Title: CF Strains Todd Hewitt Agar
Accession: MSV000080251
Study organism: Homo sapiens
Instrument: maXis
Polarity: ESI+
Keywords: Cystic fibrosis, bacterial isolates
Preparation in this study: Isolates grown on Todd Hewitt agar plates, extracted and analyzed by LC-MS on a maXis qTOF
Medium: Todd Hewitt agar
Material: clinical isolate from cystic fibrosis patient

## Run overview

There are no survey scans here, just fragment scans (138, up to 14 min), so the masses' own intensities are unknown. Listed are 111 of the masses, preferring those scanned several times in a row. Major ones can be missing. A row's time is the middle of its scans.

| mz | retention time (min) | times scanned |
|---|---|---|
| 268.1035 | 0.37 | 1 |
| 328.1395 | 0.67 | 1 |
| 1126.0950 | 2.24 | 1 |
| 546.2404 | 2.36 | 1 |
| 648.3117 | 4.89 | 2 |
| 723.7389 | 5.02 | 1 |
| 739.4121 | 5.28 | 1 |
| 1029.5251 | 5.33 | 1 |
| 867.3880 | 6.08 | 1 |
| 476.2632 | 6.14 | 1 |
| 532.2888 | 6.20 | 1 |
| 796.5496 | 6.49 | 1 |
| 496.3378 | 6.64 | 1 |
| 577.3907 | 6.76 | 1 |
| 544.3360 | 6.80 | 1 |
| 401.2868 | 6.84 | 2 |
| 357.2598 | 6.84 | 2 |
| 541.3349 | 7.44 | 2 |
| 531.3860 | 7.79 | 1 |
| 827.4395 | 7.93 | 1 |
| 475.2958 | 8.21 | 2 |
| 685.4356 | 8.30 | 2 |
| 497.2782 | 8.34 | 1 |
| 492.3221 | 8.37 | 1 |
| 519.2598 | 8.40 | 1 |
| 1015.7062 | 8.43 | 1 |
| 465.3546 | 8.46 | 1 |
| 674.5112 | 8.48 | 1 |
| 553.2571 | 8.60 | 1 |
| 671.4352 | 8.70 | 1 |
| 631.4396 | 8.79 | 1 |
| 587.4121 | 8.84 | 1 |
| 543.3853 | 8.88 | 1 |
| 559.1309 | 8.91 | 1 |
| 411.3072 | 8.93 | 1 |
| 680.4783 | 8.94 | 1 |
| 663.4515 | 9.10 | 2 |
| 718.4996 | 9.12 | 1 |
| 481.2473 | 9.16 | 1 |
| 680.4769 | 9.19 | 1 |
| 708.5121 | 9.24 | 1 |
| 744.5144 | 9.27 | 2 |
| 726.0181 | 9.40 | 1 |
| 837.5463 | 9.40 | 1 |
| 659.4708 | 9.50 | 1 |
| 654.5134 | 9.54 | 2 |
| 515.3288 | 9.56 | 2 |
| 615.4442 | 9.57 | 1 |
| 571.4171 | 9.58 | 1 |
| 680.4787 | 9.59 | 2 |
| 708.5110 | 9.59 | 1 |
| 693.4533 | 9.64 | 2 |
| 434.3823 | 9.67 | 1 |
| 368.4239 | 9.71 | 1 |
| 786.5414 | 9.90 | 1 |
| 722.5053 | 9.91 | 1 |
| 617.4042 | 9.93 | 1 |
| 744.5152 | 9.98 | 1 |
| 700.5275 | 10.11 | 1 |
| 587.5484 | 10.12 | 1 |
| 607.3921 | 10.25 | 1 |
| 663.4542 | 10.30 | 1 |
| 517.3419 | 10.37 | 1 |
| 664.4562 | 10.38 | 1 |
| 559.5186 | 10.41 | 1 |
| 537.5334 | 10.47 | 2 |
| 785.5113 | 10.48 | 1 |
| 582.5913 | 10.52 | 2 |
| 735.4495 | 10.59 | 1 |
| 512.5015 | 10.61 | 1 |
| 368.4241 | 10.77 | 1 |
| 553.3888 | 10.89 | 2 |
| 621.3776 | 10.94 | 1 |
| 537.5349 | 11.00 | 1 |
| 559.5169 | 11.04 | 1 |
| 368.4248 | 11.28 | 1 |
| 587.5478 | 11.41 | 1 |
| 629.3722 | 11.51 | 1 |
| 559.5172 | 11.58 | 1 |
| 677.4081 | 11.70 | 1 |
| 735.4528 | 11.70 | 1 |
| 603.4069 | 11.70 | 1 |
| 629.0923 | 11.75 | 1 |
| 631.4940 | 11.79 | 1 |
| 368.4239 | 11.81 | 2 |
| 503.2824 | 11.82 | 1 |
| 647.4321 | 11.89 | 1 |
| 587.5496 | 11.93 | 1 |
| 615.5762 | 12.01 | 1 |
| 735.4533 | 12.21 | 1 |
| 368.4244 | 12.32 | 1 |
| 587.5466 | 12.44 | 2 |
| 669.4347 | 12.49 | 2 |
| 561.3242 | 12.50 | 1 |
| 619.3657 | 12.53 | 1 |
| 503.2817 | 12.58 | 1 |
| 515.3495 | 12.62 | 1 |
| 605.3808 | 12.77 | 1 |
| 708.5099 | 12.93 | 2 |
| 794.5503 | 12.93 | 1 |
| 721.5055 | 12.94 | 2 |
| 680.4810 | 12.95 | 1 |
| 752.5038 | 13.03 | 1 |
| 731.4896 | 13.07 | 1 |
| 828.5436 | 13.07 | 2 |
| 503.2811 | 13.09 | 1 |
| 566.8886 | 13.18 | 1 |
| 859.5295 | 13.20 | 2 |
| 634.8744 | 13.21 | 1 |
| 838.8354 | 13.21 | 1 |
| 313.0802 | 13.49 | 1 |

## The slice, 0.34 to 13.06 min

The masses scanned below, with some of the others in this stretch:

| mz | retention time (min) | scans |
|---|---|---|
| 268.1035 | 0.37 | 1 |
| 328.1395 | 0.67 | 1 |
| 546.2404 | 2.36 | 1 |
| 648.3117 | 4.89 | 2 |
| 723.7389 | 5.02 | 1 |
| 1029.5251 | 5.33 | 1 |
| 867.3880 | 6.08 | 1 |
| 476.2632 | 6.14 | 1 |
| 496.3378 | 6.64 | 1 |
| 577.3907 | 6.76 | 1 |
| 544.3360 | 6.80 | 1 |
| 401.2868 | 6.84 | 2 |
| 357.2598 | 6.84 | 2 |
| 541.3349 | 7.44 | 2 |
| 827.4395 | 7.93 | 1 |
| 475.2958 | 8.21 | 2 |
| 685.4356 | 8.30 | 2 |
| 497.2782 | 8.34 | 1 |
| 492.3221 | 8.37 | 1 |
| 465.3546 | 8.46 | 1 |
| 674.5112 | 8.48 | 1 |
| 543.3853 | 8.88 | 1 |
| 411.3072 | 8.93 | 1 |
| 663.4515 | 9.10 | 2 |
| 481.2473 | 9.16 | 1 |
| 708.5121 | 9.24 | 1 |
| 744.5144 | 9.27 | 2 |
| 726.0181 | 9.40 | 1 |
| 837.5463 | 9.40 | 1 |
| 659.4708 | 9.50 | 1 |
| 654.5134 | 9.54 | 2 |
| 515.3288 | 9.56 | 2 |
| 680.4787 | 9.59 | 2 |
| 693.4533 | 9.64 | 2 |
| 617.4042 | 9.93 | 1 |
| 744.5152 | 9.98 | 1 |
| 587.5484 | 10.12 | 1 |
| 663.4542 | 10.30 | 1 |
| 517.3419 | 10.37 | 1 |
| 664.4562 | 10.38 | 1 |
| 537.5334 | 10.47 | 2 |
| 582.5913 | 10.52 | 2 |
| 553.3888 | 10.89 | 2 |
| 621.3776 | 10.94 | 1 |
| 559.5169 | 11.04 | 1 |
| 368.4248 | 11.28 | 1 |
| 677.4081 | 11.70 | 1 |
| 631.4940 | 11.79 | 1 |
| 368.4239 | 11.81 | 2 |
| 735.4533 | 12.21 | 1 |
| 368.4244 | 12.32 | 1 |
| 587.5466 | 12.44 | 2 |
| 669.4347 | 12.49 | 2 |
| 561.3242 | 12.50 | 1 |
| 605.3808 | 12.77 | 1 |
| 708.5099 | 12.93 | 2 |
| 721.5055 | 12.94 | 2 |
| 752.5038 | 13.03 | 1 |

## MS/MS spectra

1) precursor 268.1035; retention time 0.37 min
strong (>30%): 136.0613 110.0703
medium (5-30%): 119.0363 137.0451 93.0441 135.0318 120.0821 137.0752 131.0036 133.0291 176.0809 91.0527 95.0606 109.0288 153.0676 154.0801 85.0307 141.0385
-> [M+H]+ of C10H13N5O4, probably Adenosine, Nc1ncnc2c1ncn2C1OC(CO)C(O)C1O. Confidence 0.77.
Chance of each structure for C10H13N5O4 [M+H]+: Adenosine, Nc1ncnc2c1ncn2C1OC(CO)C(O)C1O: 0.77; Nc1nncc2c1ncn2C1(O)C(O)COC1CO: 0.04; something else: 0.19
Peak assignments: 176.0809 = C9H10N3O+ (loss of CH4N2O3); 137.0451 = C5H5N4O+; 136.0613 = C5H6N5+ protonated adenine; 110.0703 = C5H8N3+; 109.0288 = C6H5O2+; 95.0606 = C5H7N2+; 93.0441 = C5H5N2+; 91.0527 = C7H7+

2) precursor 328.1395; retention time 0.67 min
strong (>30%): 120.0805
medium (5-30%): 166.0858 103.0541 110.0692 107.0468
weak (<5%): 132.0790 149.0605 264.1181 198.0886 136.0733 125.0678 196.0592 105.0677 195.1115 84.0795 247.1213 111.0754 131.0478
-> Tentative composition C15H22NO7+. Confidence 0.60. Likely class: Carboxylic acids and derivatives.
Peak assignments: 166.0858 = C9H12NO2+; 149.0605 = C9H9O2+; 132.0790 = C9H10N+; 120.0805 = C8H10N+; 103.0541 = C8H7+

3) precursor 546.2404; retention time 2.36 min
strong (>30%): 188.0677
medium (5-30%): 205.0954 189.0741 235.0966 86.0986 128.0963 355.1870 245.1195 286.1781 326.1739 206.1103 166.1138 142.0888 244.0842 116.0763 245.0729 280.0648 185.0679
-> Likely formula C22H35N5O11 ([M+H]+, ion C22H36N5O11+). Confidence 0.88. Likely class: Polypeptides. A better scan would help confirm this.
Chance of each structure for C22H35N5O11 [M+H]+: CC(C)C(NC(=O)C(N)CC(=O)O)C(=O)N1CCCC1C(=O)NC(CO)C(=O)NC(CCC(=O)O)C(=O)O (in silico): 0.17; something else: 0.83
Peak assignments: 355.1870 = C17H27N2O6+; 326.1739 = C20H24NO3+; 286.1781 = C18H24NO2+; 245.0729 = C4H13N4O8+; 205.0954 = C11H13N2O2+; 189.0741 = C8H13O5+

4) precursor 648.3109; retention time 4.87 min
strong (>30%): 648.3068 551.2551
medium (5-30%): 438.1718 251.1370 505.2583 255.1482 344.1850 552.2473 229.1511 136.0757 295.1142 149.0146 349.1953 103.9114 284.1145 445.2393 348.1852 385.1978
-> Tentative composition C31H43N7NaO7+. This ion alone may not settle the call. Confidence 0.67.
Peak assignments: 648.3068 = C31H43N7NaO7+ precursor; 552.2473 = C28H34N5O7+ (loss of C3H9N2Na); 255.1482 = C16H19N2O+; 229.1511 = C9H22N2NaO3+; 136.0757 = C8H10NO+

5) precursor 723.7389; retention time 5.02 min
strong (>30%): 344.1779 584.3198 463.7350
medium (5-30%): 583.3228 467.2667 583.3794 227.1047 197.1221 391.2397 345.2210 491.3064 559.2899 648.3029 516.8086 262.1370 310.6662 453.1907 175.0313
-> No confident match or formula.

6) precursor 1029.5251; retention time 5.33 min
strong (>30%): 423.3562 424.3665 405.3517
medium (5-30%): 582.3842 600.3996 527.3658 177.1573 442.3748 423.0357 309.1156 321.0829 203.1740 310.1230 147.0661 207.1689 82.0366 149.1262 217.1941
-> Tentative composition C51H81O21+. A better scan would help confirm this. Much of the strong signal is not assigned to this ion.

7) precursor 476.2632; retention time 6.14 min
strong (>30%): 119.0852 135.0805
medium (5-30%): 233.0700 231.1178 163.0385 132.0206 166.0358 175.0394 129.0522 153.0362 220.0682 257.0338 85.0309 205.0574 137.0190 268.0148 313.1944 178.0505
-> Low-mass fragments fit 119.0852 C9H11+.

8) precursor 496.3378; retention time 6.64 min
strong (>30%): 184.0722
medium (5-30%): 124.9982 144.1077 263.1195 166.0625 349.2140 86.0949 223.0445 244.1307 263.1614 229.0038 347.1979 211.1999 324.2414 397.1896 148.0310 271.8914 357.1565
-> Tentative composition C24H51NO7P+. Confidence 0.69.
Peak assignments: 349.2140 = C17H34O5P+; 263.1614 = C16H23O3+; 184.0722 = C5H15NO4P+; 166.0625 = C5H13NO3P+; 124.9982 = C2H6O4P+; 86.0949 = C5H12N+

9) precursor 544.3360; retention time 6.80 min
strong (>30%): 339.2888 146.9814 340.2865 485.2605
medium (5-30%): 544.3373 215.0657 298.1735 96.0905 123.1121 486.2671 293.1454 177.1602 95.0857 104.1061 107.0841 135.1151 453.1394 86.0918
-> Tentatively the lipid LPC 18:1 (C26H52NO7P, [M+Na]+). Confidence 0.58.
Peak assignments: 544.3373 = C26H52NNaO7P+ precursor; 485.2605 = C23H43NaO7P+ (loss of C3H9N); 339.2888 = C21H39O3+; 146.9814 = C2H5NaO4P+; 104.1061 = C5H14NO+; 95.0857 = C7H11+

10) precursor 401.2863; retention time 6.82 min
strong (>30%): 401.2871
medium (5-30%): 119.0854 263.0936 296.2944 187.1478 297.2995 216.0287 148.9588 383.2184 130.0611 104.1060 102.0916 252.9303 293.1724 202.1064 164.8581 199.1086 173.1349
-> Low-mass fragments fit 119.0854 C9H11+, 104.1060 C5H14NO+.

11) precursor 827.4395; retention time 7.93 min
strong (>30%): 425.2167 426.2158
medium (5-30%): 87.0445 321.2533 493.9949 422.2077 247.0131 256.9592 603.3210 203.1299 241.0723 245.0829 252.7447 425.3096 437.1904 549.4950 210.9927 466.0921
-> Tentative composition C40H68NaO16+. A better scan would help confirm this. Confidence 0.78.
Peak assignments: 603.3210 = C26H51O15+; 425.3096 = C21H45O8+; 87.0445 = C4H7O2+

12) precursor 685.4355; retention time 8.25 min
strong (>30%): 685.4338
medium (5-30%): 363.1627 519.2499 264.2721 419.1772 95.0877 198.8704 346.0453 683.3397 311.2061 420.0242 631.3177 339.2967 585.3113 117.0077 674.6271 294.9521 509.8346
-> The ion is C42H63NaO4P+. This ion alone may not settle the call. Much of the strong signal is not assigned to this ion.

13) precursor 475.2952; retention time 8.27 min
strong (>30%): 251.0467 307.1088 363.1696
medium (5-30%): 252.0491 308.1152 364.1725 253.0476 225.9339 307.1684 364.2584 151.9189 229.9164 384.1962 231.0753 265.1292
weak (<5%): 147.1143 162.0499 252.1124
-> Tentatively bis(2,4-ditert-butylphenyl) hydrogen phosphate, CC(C)(C)c1ccc(OP(=O)(O)Oc2ccc(C(C)(C)C)cc2C(C)(C)C)c(C(C)(C)C)c1 (C28H43O4P, [M+H]+). Confidence 0.66. Likely class: Organic phosphoric acids and derivatives.
Chance of each structure for C28H43O4P [M+H]+: bis(2,4-ditert-butylphenyl) hydrogen phosphate, CC(C)(C)c1ccc(OP(=O)(O)Oc2ccc(C(C)(C)C)cc2C(C)(C)C)c(C(C)(C)C)c1: 0.66; something else: 0.34
Peak assignments: 363.1696 = C20H28O4P+; 307.1088 = C16H20O4P+; 231.0753 = C10H16O4P+

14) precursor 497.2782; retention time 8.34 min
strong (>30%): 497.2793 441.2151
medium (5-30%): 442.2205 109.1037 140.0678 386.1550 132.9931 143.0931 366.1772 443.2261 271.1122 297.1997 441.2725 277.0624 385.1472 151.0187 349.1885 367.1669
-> Tentative composition C28H43NaO4P+. This ion alone may not settle the call.

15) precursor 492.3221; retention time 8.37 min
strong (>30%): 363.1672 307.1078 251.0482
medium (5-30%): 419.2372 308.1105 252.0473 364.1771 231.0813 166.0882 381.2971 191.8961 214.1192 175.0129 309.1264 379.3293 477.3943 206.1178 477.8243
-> Tentative composition C28H47NO4P+. This ion alone may not settle the call.

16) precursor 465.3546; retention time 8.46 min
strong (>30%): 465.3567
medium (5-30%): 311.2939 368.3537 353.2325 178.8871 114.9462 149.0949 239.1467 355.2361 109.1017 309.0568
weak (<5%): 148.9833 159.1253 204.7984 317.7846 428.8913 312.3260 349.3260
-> Low-mass fragments fit 109.1017 C8H13+.

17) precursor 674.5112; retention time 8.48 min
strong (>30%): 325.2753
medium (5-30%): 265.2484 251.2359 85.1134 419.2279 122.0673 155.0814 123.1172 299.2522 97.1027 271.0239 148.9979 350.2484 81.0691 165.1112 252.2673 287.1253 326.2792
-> Tentatively the lipid PE O-32:2 (C37H72NO7P, [M+H]+).

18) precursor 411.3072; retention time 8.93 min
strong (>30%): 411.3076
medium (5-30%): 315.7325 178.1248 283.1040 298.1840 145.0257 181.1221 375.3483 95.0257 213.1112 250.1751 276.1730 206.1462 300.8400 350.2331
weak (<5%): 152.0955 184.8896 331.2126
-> Tentative composition C22H44NaO5+. This ion alone may not settle the call.

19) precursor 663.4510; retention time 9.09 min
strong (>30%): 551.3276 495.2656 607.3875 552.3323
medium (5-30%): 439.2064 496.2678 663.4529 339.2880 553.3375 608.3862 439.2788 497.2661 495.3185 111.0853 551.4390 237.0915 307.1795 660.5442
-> Tentatively Tris(2,4-di-tert-butylphenyl)phosphate, CC(C)(C)c1ccc(OP(=O)(Oc2ccc(C(C)(C)C)cc2C(C)(C)C)Oc2ccc(C(C)(C)C)cc2C(C)(C)C)c(C(C)(C)C)c1 (C42H63O4P, [M+H]+). Confidence 0.50.
Chance of each structure for C42H63O4P [M+H]+: Tris(2,4-di-tert-butylphenyl)phosphate, CC(C)(C)c1ccc(OP(=O)(Oc2ccc(C(C)(C)C)cc2C(C)(C)C)Oc2ccc(C(C)(C)C)cc2C(C)(C)C)c(C(C)(C)C)c1: 0.50; tris(2,5-ditert-butylphenyl) phosphate, CC(C)(C)c1ccc(C(C)(C)C)c(OP(=O)(Oc2cc(C(C)(C)C)ccc2C(C)(C)C)Oc2cc(C(C)(C)C)ccc2C(C)(C)C)c1: 0.04; tris(3,5-ditert-butylphenyl) phosphate, CC(C)(C)c1cc(OP(=O)(Oc2cc(C(C)(C)C)cc(C(C)(C)C)c2)Oc2cc(C(C)(C)C)cc(C(C)(C)C)c2)cc(C(C)(C)C)c1: 0.03; tris(3,4-ditert-butylphenyl) phosphate, CC(C)(C)c1ccc(OP(=O)(Oc2ccc(C(C)(C)C)c(C(C)(C)C)c2)Oc2ccc(C(C)(C)C)c(C(C)(C)C)c2)cc1C(C)(C)C: 0.03; something else: 0.40
Peak assignments: 663.4529 = C42H64O4P+ precursor; 607.3875 = C38H56O4P+ (loss of C4H8); 551.3276 = C34H48O4P+; 495.2656 = C30H40O4P+

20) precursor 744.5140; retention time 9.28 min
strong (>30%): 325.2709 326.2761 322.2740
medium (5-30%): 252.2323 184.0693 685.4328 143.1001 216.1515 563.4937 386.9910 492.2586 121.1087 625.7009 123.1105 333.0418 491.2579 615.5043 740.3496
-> Tentative composition C40H75NO9P+. A better scan would help confirm this. Confidence 0.55.
Peak assignments: 325.2709 = C20H37O3+; 322.2740 = C20H36NO2+; 252.2323 = C16H30NO+

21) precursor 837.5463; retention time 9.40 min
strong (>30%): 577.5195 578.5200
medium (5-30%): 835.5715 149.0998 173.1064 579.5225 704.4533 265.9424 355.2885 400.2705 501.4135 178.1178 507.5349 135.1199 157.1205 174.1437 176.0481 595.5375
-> Likely formula C43H81O13P ([M+H]+, ion C43H82O13P+).

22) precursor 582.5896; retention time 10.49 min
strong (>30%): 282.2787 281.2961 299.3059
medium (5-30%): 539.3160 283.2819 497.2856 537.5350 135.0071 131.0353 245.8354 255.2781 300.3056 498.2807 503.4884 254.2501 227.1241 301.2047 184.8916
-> Tentative composition C36H76N3O2+. This ion alone may not settle the call. Confidence 0.76.
Peak assignments: 537.5350 = C34H69N2O2+ (loss of C2H7N); 299.3059 = C18H39N2O+; 282.2787 = C18H36NO+; 281.2961 = C18H37N2+; 255.2781 = C16H35N2+

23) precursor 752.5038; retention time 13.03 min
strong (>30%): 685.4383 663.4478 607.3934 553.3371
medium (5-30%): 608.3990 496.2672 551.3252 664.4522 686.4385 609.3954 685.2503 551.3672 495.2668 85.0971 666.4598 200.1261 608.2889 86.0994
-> No confident match or formula.

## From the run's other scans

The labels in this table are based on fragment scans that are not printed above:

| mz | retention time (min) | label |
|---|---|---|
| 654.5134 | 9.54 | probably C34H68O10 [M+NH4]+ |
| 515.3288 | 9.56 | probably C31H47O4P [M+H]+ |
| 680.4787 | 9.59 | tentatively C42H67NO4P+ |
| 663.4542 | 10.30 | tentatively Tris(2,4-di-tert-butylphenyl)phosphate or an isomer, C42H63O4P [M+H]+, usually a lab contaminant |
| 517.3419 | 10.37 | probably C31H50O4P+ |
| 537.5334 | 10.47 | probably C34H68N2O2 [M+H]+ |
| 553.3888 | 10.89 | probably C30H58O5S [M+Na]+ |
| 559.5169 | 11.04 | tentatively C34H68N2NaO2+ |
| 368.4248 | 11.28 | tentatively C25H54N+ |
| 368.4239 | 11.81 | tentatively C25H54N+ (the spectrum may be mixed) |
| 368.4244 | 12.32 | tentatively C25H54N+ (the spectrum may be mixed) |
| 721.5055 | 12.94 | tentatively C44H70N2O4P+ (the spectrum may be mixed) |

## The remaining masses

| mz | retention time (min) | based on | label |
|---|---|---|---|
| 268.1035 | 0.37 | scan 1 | likely Adenosine, C10H13N5O4 [M+H]+ |
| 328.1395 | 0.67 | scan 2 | tentatively C15H22NO7+ |
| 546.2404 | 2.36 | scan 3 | probably C22H35N5O11 [M+H]+ |
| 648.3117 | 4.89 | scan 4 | tentatively C31H43N7NaO7+ |
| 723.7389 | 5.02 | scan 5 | unknown |
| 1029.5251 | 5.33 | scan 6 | tentatively C51H81O21+ (the spectrum may be mixed) |
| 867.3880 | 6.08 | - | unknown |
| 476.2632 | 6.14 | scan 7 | unknown |
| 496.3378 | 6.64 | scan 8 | tentatively C24H51NO7P+ |
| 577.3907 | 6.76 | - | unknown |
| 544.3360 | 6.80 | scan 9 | tentatively LPC 18:1, C26H52NO7P [M+Na]+ |
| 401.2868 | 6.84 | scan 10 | unknown |
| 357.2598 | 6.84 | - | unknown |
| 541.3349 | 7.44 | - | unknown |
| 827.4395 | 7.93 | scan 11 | tentatively C40H68NaO16+ |
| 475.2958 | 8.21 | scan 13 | tentatively bis(2,4-ditert-butylphenyl) hydrogen phosphate, C28H43O4P [M+H]+, usually a lab contaminant |
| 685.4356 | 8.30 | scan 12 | probably C42H63NaO4P+ (the spectrum may be mixed) |
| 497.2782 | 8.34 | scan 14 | tentatively C28H43NaO4P+ |
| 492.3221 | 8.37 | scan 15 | tentatively C28H47NO4P+ |
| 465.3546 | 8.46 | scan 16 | unknown |
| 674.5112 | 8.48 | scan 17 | tentatively PE O-32:2, C37H72NO7P [M+H]+ |
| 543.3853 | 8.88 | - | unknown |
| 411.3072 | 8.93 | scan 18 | tentatively C22H44NaO5+ |
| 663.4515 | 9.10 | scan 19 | tentatively Tris(2,4-di-tert-butylphenyl)phosphate, C42H63O4P [M+H]+, usually a lab contaminant |
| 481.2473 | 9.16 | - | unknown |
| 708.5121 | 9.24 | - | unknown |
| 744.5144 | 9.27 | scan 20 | tentatively C40H75NO9P+ |
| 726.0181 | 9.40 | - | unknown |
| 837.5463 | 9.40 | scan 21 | probably C43H81O13P [M+H]+ |
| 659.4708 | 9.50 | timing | probably [M+Na]+ of the molecule that gives 654.5134 (C34H68O10) |
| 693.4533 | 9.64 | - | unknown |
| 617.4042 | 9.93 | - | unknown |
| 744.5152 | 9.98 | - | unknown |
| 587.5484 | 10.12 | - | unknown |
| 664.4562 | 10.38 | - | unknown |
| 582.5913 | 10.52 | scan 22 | tentatively C36H76N3O2+ |
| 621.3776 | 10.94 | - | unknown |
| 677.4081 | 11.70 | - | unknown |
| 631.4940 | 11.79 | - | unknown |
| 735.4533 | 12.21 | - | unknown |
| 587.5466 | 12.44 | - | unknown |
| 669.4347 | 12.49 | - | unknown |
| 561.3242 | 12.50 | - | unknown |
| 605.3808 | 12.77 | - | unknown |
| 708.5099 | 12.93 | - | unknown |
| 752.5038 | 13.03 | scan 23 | unknown |

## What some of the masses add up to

- At 9.54 min, 2 masses probably come from one molecule, C34H68O10: 654.5134 [M+NH4]+ and 659.4708 [M+Na]+.